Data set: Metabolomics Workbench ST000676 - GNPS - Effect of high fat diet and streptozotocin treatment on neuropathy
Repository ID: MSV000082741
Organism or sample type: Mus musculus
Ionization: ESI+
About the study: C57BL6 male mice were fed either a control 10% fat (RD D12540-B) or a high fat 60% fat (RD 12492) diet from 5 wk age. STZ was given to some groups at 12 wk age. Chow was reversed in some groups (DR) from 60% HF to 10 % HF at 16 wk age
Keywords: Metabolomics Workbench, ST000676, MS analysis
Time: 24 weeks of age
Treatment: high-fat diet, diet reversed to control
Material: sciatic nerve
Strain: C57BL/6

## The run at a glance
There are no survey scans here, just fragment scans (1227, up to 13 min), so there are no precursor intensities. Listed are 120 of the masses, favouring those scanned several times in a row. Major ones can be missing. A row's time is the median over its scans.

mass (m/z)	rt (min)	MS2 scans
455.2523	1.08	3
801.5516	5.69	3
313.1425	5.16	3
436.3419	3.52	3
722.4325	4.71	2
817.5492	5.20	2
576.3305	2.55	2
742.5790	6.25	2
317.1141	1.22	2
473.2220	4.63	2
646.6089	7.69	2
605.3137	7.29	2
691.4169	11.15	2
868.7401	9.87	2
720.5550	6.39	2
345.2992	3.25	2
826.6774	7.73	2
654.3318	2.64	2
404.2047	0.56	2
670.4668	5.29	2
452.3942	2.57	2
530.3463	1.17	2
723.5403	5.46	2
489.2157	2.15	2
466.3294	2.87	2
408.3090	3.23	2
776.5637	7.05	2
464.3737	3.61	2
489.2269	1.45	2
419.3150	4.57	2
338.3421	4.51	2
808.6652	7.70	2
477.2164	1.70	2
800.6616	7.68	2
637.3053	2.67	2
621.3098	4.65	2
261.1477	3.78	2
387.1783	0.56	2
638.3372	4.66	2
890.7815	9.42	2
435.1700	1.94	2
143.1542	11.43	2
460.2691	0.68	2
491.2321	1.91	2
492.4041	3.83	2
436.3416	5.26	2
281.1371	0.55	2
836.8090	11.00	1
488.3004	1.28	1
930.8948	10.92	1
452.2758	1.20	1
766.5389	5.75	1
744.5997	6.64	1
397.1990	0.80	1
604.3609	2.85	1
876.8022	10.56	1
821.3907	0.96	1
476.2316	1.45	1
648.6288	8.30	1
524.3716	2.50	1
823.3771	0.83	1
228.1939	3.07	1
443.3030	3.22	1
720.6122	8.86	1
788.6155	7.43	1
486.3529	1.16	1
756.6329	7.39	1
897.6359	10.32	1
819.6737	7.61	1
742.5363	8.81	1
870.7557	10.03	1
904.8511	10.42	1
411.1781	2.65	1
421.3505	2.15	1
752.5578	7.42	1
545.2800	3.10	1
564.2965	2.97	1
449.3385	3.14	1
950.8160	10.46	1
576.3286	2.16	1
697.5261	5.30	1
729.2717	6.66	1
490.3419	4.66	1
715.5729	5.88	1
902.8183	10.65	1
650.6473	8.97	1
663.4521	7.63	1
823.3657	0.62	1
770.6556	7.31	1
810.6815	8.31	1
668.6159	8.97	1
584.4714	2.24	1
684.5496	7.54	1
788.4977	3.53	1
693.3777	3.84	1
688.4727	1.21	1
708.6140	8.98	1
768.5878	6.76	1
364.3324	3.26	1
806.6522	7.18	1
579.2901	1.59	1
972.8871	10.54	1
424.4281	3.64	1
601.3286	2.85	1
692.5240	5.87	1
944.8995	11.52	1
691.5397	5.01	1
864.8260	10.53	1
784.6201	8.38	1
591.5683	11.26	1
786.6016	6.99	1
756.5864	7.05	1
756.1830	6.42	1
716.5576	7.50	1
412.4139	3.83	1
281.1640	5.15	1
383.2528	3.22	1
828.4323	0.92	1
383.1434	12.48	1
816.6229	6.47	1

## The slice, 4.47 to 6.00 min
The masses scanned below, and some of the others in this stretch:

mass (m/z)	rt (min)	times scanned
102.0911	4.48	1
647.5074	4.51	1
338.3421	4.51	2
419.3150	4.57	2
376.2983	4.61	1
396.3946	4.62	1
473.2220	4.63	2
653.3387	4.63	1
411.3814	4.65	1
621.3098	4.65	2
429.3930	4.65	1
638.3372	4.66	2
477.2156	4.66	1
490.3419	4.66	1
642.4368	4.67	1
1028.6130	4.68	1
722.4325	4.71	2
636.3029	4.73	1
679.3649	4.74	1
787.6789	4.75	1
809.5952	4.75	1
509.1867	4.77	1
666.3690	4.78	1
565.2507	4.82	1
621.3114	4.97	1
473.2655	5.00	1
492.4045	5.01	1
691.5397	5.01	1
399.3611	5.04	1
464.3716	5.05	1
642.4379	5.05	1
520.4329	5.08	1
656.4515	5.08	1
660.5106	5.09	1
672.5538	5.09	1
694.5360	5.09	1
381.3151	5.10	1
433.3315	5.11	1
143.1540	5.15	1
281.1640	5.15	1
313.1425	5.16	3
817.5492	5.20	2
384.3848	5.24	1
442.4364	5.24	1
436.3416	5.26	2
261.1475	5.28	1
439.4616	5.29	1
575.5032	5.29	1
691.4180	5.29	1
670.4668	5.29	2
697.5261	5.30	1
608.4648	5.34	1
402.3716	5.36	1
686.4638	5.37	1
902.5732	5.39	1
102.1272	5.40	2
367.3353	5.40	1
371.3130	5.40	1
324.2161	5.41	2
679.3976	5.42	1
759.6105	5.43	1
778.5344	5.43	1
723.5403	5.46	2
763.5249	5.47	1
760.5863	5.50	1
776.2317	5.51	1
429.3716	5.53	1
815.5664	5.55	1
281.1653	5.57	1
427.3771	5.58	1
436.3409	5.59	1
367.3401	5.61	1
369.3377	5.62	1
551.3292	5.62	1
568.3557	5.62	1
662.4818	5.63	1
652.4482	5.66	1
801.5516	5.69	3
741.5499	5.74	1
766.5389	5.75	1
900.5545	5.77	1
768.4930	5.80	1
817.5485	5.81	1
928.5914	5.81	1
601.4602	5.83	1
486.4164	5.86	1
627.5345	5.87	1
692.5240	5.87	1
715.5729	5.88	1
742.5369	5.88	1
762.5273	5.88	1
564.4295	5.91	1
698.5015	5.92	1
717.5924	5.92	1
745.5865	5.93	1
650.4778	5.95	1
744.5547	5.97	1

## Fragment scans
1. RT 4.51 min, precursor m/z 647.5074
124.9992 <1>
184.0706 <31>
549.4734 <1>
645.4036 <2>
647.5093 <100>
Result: Best ion formula, uncertain: C35H72N2O6P+. This scan alone may not settle the call.

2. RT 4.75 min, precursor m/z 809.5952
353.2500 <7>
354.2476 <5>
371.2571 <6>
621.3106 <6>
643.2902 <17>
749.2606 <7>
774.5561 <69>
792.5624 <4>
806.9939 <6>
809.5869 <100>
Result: Best ion formula, uncertain: C46H82NO10+. What was isolated is the M+1 isotope of that ion.

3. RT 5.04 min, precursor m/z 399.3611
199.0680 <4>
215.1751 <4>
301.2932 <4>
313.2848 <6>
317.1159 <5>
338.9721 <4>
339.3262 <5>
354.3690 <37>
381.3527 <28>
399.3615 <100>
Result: Best ion formula, uncertain: C28H47O+.

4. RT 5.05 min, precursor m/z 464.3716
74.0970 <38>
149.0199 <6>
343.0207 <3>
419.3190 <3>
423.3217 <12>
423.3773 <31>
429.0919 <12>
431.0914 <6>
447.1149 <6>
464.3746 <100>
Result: Best ion formula, uncertain: C28H50NO4+. This scan alone may not settle the call.

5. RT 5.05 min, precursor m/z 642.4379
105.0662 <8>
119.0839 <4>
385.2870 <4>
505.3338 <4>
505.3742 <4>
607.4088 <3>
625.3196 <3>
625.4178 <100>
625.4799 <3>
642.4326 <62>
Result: Best ion formula, uncertain: C37H61N3O4P+. This scan alone may not settle the call.

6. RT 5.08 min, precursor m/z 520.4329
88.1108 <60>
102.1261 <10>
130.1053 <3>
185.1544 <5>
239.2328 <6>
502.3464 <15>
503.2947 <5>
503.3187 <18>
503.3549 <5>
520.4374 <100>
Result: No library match. No formula scored well. Low-mass fragments fit 102.1261 C6H16N+, 88.1108 C5H14N+.

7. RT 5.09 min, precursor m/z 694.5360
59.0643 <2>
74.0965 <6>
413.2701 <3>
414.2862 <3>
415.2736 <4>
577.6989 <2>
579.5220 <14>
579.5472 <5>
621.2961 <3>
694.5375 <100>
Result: Ion formula C37H77NO8P+; adduct and structure open. This scan alone may not settle the call.

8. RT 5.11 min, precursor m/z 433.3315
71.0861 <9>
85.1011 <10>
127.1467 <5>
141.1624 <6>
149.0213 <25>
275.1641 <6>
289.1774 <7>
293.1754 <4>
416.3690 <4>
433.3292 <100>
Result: Ion formula C27H45O4+; adduct and structure open. Likely class: Benzene and substituted derivatives.
Assigned peaks:
  433.3292 = precursor
  293.1754 = C17H25O4+ (C10H20 lost)
  289.1774 = C18H25O3+ (C9H20O lost)
  275.1641 = C17H23O3+ (C10H22O lost)
  141.1624 = C10H21+
  127.1467 = C9H19+
  85.1011 = C6H13+
  71.0861 = C5H11+

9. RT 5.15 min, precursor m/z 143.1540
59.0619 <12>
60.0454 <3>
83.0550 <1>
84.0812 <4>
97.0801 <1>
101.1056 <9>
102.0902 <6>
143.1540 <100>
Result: Best ion formula, uncertain: C8H19N2+. This scan alone may not settle the call.

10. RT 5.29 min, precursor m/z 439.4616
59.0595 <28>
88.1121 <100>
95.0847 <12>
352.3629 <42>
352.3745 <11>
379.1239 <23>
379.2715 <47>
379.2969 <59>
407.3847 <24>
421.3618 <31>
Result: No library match. No formula scored well. Low-mass fragments fit 95.0847 C7H11+, 88.1121 C5H14N+, 59.0595 C2H7N2+.

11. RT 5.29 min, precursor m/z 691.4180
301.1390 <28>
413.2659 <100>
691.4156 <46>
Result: Ion formula C40H60NaO8+; adduct and structure open. This scan alone may not settle the call.
Assigned peaks:
  691.4156 = precursor
  301.1390 = C16H22NaO4+

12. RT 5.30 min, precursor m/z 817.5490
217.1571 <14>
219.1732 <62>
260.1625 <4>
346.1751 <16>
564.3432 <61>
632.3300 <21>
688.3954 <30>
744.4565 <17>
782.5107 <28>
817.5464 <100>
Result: Likely formula C48H69N3O7 ([M+NH4]+, ion C48H73N4O7+).
Assigned peaks:
  817.5464 = precursor
  782.5107 = C48H68N3O6+ (H2O + NH3 lost)
  744.4565 = C44H62N3O7+ (C4H11N lost)
  688.3954 = C40H54N3O7+ (C8H19N lost)
  632.3300 = C36H46N3O7+ (C12H27N lost)
  564.3432 = C33H46N3O5+
  346.1751 = C18H24N3O4+
  260.1625 = C16H22NO2+
  219.1732 = C15H23O+
  217.1571 = C15H21O+
Possible structures for C48H69N3O7 [M+NH4]+ (probability):
  CC(C)(C)c1cc(Cn2c(=O)n(Cc3cc(C(C)(C)C)c(O)c(C(C)(C)C)c3)c(=O)n(C(O)c3cc(C(C)(C)C)c(O)c(C(C)(C)C)c3)c2=O)cc(C(C)(C)C)c1O (in silico) (12%)
  CC(C)(C)c1cc(Cn2c(=O)n(Cc3cc(C(C)(C)C)c(O)c(C(C)(C)C)c3)c(=O)n(Cc3cc(C(C)(C)C)c(O)c(C(C)(C)CO)c3)c2=O)cc(C(C)(C)C)c1O (in silico) (4%)
  not listed (84%)

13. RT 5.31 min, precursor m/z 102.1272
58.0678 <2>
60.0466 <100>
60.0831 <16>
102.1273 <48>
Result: Best ion formula, uncertain: C6H16N+.

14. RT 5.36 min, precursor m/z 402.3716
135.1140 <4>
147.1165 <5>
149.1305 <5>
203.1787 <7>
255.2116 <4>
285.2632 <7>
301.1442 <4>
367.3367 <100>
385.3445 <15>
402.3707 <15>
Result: Ion formula C27H48NO+; adduct and structure open. This scan alone may not settle the call.
Assigned peaks:
  402.3707 = precursor
  385.3445 = C27H45O+ (NH3 lost)
  367.3367 = C27H43+ (H2O + NH3 lost)
  203.1787 = C15H23+ (C12H25NO lost)
  147.1165 = C11H15+

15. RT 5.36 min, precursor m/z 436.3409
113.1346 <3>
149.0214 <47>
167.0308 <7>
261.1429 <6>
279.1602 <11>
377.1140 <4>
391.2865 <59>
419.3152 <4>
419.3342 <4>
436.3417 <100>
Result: Ion formula C26H46NO4+; adduct and structure open. This scan alone may not settle the call.

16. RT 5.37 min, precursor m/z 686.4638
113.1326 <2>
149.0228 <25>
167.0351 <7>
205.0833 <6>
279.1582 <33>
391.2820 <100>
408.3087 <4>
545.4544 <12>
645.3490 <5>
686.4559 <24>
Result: Best ion formula, uncertain: C40H64NO8+. This ion alone may not settle the call.
Assigned peaks:
  686.4559 = precursor
  545.4544 = C35H61O4+ (C5H3NO4 lost)
  408.3087 = C24H42NO4+
  391.2820 = C24H39O4+
  279.1582 = C16H23O4+
  149.0228 = C8H5O3+

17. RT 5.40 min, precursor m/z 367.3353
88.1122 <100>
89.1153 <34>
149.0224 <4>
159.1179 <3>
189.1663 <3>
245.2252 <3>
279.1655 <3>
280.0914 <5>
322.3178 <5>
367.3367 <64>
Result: Best ion formula, uncertain: C27H43+. This ion alone may not settle the call. Some main peaks are unassigned, so the spectrum may be mixed.

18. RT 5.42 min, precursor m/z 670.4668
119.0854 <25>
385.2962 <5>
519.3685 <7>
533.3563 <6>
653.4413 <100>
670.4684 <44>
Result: Likely formula C40H60O7 ([M+NH4]+, ion C40H64NO7+).
Assigned peaks:
  670.4684 = precursor
  653.4413 = C40H61O7+ (NH3 lost)
  119.0854 = C9H11+

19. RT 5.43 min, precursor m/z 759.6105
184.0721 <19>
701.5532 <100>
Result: Best ion formula, uncertain: C44H85N2NaO4P+. This scan alone may not settle the call.
Assigned peaks:
  701.5532 = C42H79NaO4P+ (C2H6N2 lost)

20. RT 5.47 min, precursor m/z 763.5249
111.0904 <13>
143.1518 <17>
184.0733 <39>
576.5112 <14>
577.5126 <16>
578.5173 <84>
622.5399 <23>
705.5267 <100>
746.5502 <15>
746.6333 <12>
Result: A weak lead: PS 33:2, C39H72NO10P, [M+NH4]+.
Assigned peaks:
  622.5399 = C38H72NO5+ (CH4NO5P lost)
  576.5112 = C33H71NO4P+ (C6H5NO6 lost)
  184.0733 = C5H15NO4P+
  111.0904 = C6H11N2+

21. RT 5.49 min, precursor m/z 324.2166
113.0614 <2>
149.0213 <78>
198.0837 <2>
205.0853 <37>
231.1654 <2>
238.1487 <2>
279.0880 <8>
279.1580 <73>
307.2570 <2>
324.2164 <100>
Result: Best ion formula, uncertain: C18H30NO4+. This scan alone may not settle the call.

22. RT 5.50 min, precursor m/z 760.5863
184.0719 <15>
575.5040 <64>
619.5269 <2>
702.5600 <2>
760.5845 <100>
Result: Best ion formula, uncertain: C42H83NO8P+.
Assigned peaks:
  760.5845 = precursor
  184.0719 = C5H15NO4P+

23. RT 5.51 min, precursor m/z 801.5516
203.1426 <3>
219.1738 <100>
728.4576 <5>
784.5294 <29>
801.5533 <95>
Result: [M+NH4]+ of C48H69N3O6; best candidate, uncertain: Irganox 3114, CC(C)(C)c1cc(Cn2c(=O)n(Cc3cc(C(C)(C)C)c(O)c(C(C)(C)C)c3)c(=O)n(Cc3cc(C(C)(C)C)c(O)c(C(C)(C)C)c3)c2=O)cc(C(C)(C)C)c1O.
Assigned peaks:
  801.5533 = precursor
  728.4576 = C44H62N3O6+ (C4H11N lost)
  219.1738 = C15H23O+
Possible structures for C48H69N3O6 [M+NH4]+ (probability):
  Irganox 3114, CC(C)(C)c1cc(Cn2c(=O)n(Cc3cc(C(C)(C)C)c(O)c(C(C)(C)C)c3)c(=O)n(Cc3cc(C(C)(C)C)c(O)c(C(C)(C)C)c3)c2=O)cc(C(C)(C)C)c1O (66%)
  not listed (34%)

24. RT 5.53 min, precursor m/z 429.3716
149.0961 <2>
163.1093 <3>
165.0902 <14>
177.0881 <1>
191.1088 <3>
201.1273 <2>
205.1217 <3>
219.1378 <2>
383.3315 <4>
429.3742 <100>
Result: Ion formula C29H49O2+; adduct and structure open. Likely class: Prenol lipids. This scan alone may not settle the call.
Assigned peaks:
  429.3742 = precursor
  383.3315 = C27H43O+ (C2H6O lost)
  219.1378 = C14H19O2+
  205.1217 = C13H17O2+
  201.1273 = C14H17O+
  165.0902 = C10H13O2+
  149.0961 = C10H13O+
Possible structures for C29H48O2 [M+H]+ (probability):
  Cc1c(C)c2c(c(C)c1O)C=CC(C)(CCCC(C)CCCC(C)CCCC(C)C)O2 (24%)
  C=C(C)C(CCC(C)CCCC(C)C)CCC1(C)CCc2c(C)c(O)c(C)c(C)c2O1 (4%)
  not listed (72%)

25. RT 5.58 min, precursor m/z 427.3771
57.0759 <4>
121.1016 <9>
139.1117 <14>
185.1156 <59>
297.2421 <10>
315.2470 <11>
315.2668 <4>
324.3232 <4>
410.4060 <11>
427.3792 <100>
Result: Likely formula C26H50O4 ([M+H]+, ion C26H51O4+). This scan alone may not settle the call.
Assigned peaks:
  427.3792 = precursor
  297.2421 = C18H33O3+ (C8H18O lost)
  185.1156 = C10H17O3+
  139.1117 = C9H15O+
  121.1016 = C9H13+
Possible structures for C26H50O4 [M+H]+ (probability):
  Dioctyl sebacate, CCCCCCCCOC(=O)CCCCCCCCC(=O)OCCCCCCCC (11%)
  bis (2ethylhexyl) sebacate, CCCCC(CC)COC(=O)CCCCCCCCC(=O)OCC(CC)CCCC (8%)
  bis(2-ethylhexyl) 2-ethyloctanedioate, CCCCC(CC)COC(=O)CCCCCC(CC)C(=O)OCC(CC)CCCC (4%)
  not listed (77%)

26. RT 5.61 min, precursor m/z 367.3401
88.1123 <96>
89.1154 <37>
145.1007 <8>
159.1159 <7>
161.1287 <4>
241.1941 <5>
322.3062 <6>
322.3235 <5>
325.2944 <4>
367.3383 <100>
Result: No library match. No formula scored well. Low-mass fragments fit 159.1159 C12H15+, 145.1007 C11H13+, 88.1123 C5H14N+.

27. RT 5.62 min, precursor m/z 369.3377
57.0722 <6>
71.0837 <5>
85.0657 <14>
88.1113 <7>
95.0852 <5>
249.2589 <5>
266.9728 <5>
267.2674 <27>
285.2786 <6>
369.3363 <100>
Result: Best ion formula, uncertain: C23H45O3+. This scan alone may not settle the call.

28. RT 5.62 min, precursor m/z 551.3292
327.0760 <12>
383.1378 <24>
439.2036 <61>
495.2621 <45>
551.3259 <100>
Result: [M+H]+ of C34H47O4P; best candidate, uncertain: bis(2,4-ditert-butylphenyl) phenyl phosphate, CC(C)(C)c1ccc(OP(=O)(Oc2ccccc2)Oc2ccc(C(C)(C)C)cc2C(C)(C)C)c(C(C)(C)C)c1. Likely class: Organic phosphoric acids and derivatives.
Assigned peaks:
  551.3259 = precursor
  495.2621 = C30H40O4P+ (C4H8 lost)
  439.2036 = C26H32O4P+ (C8H16 lost)
  383.1378 = C22H24O4P+ (C12H24 lost)
  327.0760 = C18H16O4P+
Possible structures for C34H47O4P [M+H]+ (probability):
  bis(2,4-ditert-butylphenyl) phenyl phosphate, CC(C)(C)c1ccc(OP(=O)(Oc2ccccc2)Oc2ccc(C(C)(C)C)cc2C(C)(C)C)c(C(C)(C)C)c1 (55%)
  not listed (45%)

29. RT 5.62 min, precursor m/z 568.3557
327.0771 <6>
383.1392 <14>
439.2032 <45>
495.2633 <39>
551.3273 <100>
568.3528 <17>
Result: Appears at about the same time as scan 28, and the two masses fit one molecule, C34H47O4P, as [M+H]+ there and [M+NH4]+ here. So this ion is probably C34H51NO4P+.
Assigned peaks:
  568.3528 = precursor
  551.3273 = C34H48O4P+ (NH3 lost)
  495.2633 = C30H40O4P+ (C4H11N lost)
  439.2032 = C26H32O4P+ (C8H19N lost)
  383.1392 = C22H24O4P+ (C12H27N lost)
  327.0771 = C18H16O4P+
Possible structures for C34H47O4P [M+NH4]+ (probability):
  bis(2,4-ditert-butylphenyl) phenyl phosphate, CC(C)(C)c1ccc(OP(=O)(Oc2ccccc2)Oc2ccc(C(C)(C)C)cc2C(C)(C)C)c(C(C)(C)C)c1 (22%)
  CC(C)(C)c1ccc(OP(=O)(Oc2ccc(C(C)(C)C)cc2)Oc2ccc(C(C)(C)C)cc2C(C)(C)C)cc1 (in silico) (12%)
  not listed (66%)

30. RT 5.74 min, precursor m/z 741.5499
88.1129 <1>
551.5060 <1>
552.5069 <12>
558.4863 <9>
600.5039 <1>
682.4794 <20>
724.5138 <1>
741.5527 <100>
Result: Likely formula C39H79N2O7P ([M+Na]+, ion C39H79N2NaO7P+). This scan alone may not settle the call.
Assigned peaks:
  741.5527 = precursor
  682.4794 = C36H70NNaO7P+ (C3H9N lost)

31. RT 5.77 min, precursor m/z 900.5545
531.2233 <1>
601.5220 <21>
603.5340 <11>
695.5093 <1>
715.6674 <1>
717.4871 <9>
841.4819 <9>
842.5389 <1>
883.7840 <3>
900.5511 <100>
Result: Best ion formula, uncertain: C45H84NNaO13P+. This ion alone may not settle the call.
Assigned peaks:
  900.5511 = precursor
  841.4819 = C42H75NaO13P+ (C3H9N lost)

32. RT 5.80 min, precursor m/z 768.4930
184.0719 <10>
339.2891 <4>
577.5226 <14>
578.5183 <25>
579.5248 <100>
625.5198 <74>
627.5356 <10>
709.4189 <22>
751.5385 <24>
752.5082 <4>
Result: Best ion formula, uncertain: C40H76KNO8P+. This ion alone may not settle the call.
Assigned peaks:
  709.4189 = C37H67KO8P+ (C3H9N lost)

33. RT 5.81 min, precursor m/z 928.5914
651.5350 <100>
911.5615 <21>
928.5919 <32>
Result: Ion formula C49H87NO13P+; adduct and structure open.
Assigned peaks:
  928.5919 = precursor
  911.5615 = C49H84O13P+ (NH3 lost)

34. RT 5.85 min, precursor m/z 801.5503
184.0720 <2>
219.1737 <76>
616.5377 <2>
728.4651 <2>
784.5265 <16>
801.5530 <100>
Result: [M+NH4]+ of C48H69N3O6; best candidate, uncertain: Irganox 3114, CC(C)(C)c1cc(Cn2c(=O)n(Cc3cc(C(C)(C)C)c(O)c(C(C)(C)C)c3)c(=O)n(Cc3cc(C(C)(C)C)c(O)c(C(C)(C)C)c3)c2=O)cc(C(C)(C)C)c1O.
Assigned peaks:
  801.5530 = precursor
  784.5265 = C48H70N3O6+ (NH3 lost)
  219.1737 = C15H23O+
Possible structures for C48H69N3O6 [M+NH4]+ (probability):
  Irganox 3114, CC(C)(C)c1cc(Cn2c(=O)n(Cc3cc(C(C)(C)C)c(O)c(C(C)(C)C)c3)c(=O)n(Cc3cc(C(C)(C)C)c(O)c(C(C)(C)C)c3)c2=O)cc(C(C)(C)C)c1O (65%)
  not listed (35%)

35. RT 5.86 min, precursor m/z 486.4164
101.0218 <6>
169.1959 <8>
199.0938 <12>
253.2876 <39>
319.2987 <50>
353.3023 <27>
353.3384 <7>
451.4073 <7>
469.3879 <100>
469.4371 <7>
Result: Likely formula C28H52O5 ([M+NH4]+, ion C28H56NO5+). This scan alone may not settle the call.
Assigned peaks:
  469.3879 = C28H53O5+ (NH3 lost)
  353.3384 = C23H45O2+ (C5H11NO3 lost)
  353.3023 = C22H41O3+ (C6H15NO2 lost)
  253.2876 = C18H37+
  101.0218 = C4H5O3+

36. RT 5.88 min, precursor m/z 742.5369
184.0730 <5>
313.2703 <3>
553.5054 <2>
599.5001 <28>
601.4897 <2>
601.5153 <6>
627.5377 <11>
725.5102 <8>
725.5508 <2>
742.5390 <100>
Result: Best ion formula, uncertain: C41H77NO8P+.
Assigned peaks:
  742.5390 = precursor
  725.5102 = C41H74O8P+ (NH3 lost)
  601.5153 = C39H69O4+ (C2H8NO4P lost)
  599.5001 = C39H67O4+
  313.2703 = C19H37O3+
  184.0730 = C5H15NO4P+

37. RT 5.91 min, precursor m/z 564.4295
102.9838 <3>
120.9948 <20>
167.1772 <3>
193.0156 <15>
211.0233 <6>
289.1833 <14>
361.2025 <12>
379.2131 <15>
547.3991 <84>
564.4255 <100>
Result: Tentatively Propanoic acid, 3,3'-sulfonylbis-, didodecyl ester, CCCCCCCCCCCCOC(=O)CCS(=O)(=O)CCC(=O)OCCCCCCCCCCCC or a related isomer (C30H58O6S, [M+NH4]+).
Assigned peaks:
  564.4255 = precursor
  547.3991 = C30H59O6S+ (NH3 lost)
  379.2131 = C18H35O6S+ (C12H27N lost)
  289.1833 = C15H29O3S+
  193.0156 = C6H9O5S+
  120.9948 = C3H5O3S+

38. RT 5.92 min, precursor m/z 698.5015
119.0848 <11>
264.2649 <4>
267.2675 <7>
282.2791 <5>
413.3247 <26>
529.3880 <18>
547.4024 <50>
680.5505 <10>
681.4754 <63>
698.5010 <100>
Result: Best ion formula, uncertain: C42H68NO7+.
Assigned peaks:
  698.5010 = precursor
  547.4024 = C36H53NO3+•
  529.3880 = C33H53O5+ (C9H15NO2 lost)
  413.3247 = C24H45O5+
  282.2791 = C18H36NO+
  267.2675 = C18H35O+
  119.0848 = C9H11+

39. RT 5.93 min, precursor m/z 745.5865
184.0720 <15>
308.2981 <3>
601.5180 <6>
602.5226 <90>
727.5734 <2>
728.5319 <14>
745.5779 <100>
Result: A weak lead: SM 36:2;O3, C41H82N2O7P, [M]+.
Assigned peaks:
  745.5779 = precursor
  602.5226 = C35H73NO4P+ (C6H9NO3 lost)
  184.0720 = C5H15NO4P+

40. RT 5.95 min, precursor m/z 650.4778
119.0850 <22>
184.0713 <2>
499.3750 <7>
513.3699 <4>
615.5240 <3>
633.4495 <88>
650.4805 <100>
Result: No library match. No formula scored well. Precursor loses NH3 to 633.4495. Low-mass fragments fit 119.0850 C9H11+.

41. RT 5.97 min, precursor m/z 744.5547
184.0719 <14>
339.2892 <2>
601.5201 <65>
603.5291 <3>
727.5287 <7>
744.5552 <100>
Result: Best ion formula, uncertain: C41H79NO8P+. Likely class: Glycerophospholipids.
Assigned peaks:
  744.5552 = precursor
  727.5287 = C41H76O8P+ (NH3 lost)
  603.5291 = C39H71O4+ (C2H8NO4P lost)
  601.5201 = C39H69O4+
  184.0719 = C5H15NO4P+

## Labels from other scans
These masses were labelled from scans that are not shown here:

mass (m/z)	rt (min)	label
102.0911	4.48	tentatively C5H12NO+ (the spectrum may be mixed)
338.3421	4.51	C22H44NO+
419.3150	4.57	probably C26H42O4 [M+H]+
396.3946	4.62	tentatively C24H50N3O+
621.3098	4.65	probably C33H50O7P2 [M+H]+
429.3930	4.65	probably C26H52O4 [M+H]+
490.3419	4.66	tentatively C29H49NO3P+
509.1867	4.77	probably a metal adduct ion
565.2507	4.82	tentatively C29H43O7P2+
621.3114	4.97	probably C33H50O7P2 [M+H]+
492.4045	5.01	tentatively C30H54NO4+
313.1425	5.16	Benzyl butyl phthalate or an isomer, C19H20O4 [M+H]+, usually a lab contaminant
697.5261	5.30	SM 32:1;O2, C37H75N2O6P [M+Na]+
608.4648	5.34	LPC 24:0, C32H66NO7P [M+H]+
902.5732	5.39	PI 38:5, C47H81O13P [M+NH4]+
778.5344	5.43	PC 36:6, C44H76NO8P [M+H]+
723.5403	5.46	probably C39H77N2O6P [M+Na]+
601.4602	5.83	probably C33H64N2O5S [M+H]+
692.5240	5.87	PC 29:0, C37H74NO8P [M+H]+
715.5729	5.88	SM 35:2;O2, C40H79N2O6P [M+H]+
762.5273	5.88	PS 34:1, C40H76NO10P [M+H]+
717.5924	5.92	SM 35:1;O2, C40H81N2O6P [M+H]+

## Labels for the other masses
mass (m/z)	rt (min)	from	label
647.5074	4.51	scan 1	tentatively C35H72N2O6P+
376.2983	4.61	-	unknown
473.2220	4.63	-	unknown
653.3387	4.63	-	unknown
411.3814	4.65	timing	probably [M+H-H2O]+ of the molecule that gives 429.3930 (C26H52O4)
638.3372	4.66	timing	probably [M+NH4]+ of the molecule that gives 621.3098 (C33H50O7P2)
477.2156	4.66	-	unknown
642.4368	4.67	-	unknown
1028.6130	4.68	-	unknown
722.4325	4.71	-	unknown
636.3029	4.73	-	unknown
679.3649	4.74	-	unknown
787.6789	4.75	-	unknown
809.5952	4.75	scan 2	perhaps an isotope peak of C46H82NO10+
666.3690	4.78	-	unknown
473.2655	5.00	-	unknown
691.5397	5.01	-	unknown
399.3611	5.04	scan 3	tentatively C28H47O+
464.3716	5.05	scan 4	tentatively C28H50NO4+
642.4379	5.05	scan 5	tentatively C37H61N3O4P+
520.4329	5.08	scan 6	unknown
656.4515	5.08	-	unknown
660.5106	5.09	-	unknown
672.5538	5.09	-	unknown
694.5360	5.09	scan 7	probably C37H77NO8P+
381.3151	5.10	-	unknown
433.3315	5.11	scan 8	C27H45O4+
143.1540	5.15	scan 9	tentatively C8H19N2+
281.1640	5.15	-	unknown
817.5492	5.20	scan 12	probably C48H69N3O7 [M+NH4]+
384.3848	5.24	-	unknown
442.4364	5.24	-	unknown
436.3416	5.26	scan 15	probably C26H46NO4+
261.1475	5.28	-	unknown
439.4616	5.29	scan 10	unknown
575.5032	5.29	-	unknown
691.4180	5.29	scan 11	probably C40H60NaO8+
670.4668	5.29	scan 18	probably C40H60O7 [M+NH4]+
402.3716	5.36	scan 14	probably C27H48NO+
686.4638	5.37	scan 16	tentatively C40H64NO8+
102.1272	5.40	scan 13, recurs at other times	tentatively C6H16N+ (perhaps background, or a peak's tail)
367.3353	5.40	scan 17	tentatively C27H43+ (the spectrum may be mixed)
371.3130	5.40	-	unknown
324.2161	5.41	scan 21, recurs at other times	tentatively C18H30NO4+ (perhaps background, or a peak's tail)
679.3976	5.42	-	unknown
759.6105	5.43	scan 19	tentatively C44H85N2NaO4P+
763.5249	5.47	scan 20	tentatively PS 33:2, C39H72NO10P [M+NH4]+
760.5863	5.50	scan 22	tentatively C42H83NO8P+
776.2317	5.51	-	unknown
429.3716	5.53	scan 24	probably C29H49O2+
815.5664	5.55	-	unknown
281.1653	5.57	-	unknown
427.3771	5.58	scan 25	probably C26H50O4 [M+H]+
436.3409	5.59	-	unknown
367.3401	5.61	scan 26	unknown
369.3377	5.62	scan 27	tentatively C23H45O3+
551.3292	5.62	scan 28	tentatively bis(2,4-ditert-butylphenyl) phenyl phosphate, C34H47O4P [M+H]+, usually a lab contaminant
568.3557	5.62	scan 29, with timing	probably [M+NH4]+ of the molecule that gives 551.3292 (tentatively bis(2,4-ditert-butylphenyl) phenyl phosphate), usually a lab contaminant
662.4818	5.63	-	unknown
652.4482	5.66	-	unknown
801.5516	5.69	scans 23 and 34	tentatively Irganox 3114, C48H69N3O6 [M+NH4]+, usually a lab contaminant
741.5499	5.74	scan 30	probably C39H79N2O7P [M+Na]+
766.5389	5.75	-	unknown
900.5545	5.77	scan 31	tentatively C45H84NNaO13P+
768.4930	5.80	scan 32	tentatively C40H76KNO8P+
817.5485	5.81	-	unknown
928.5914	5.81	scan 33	C49H87NO13P+
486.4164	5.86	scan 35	probably C28H52O5 [M+NH4]+
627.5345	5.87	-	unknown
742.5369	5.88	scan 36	tentatively C41H77NO8P+
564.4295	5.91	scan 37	tentatively Propanoic acid, 3,3'-sulfonylbis-, didodecyl ester or an isomer, C30H58O6S [M+NH4]+, usually a lab contaminant
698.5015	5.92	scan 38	tentatively C42H68NO7+
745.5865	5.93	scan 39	tentatively SM 36:2;O3, C41H82N2O7P [M]+
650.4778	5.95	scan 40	unknown
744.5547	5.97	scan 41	tentatively C41H79NO8P+

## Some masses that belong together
- At 4.65 min, 2 masses probably come from one molecule, C33H50O7P2: 621.3098 [M+H]+ and 638.3372 [M+NH4]+.
- At 4.65 min, 2 masses probably come from one molecule, C26H52O4: 429.3930 [M+H]+ and 411.3814 [M+H-H2O]+.
- At 5.62 min, 2 masses probably come from one molecule, tentatively bis(2,4-ditert-butylphenyl) phenyl phosphate (C34H47O4P), usually a lab contaminant: 551.3292 [M+H]+ and 568.3557 [M+NH4]+.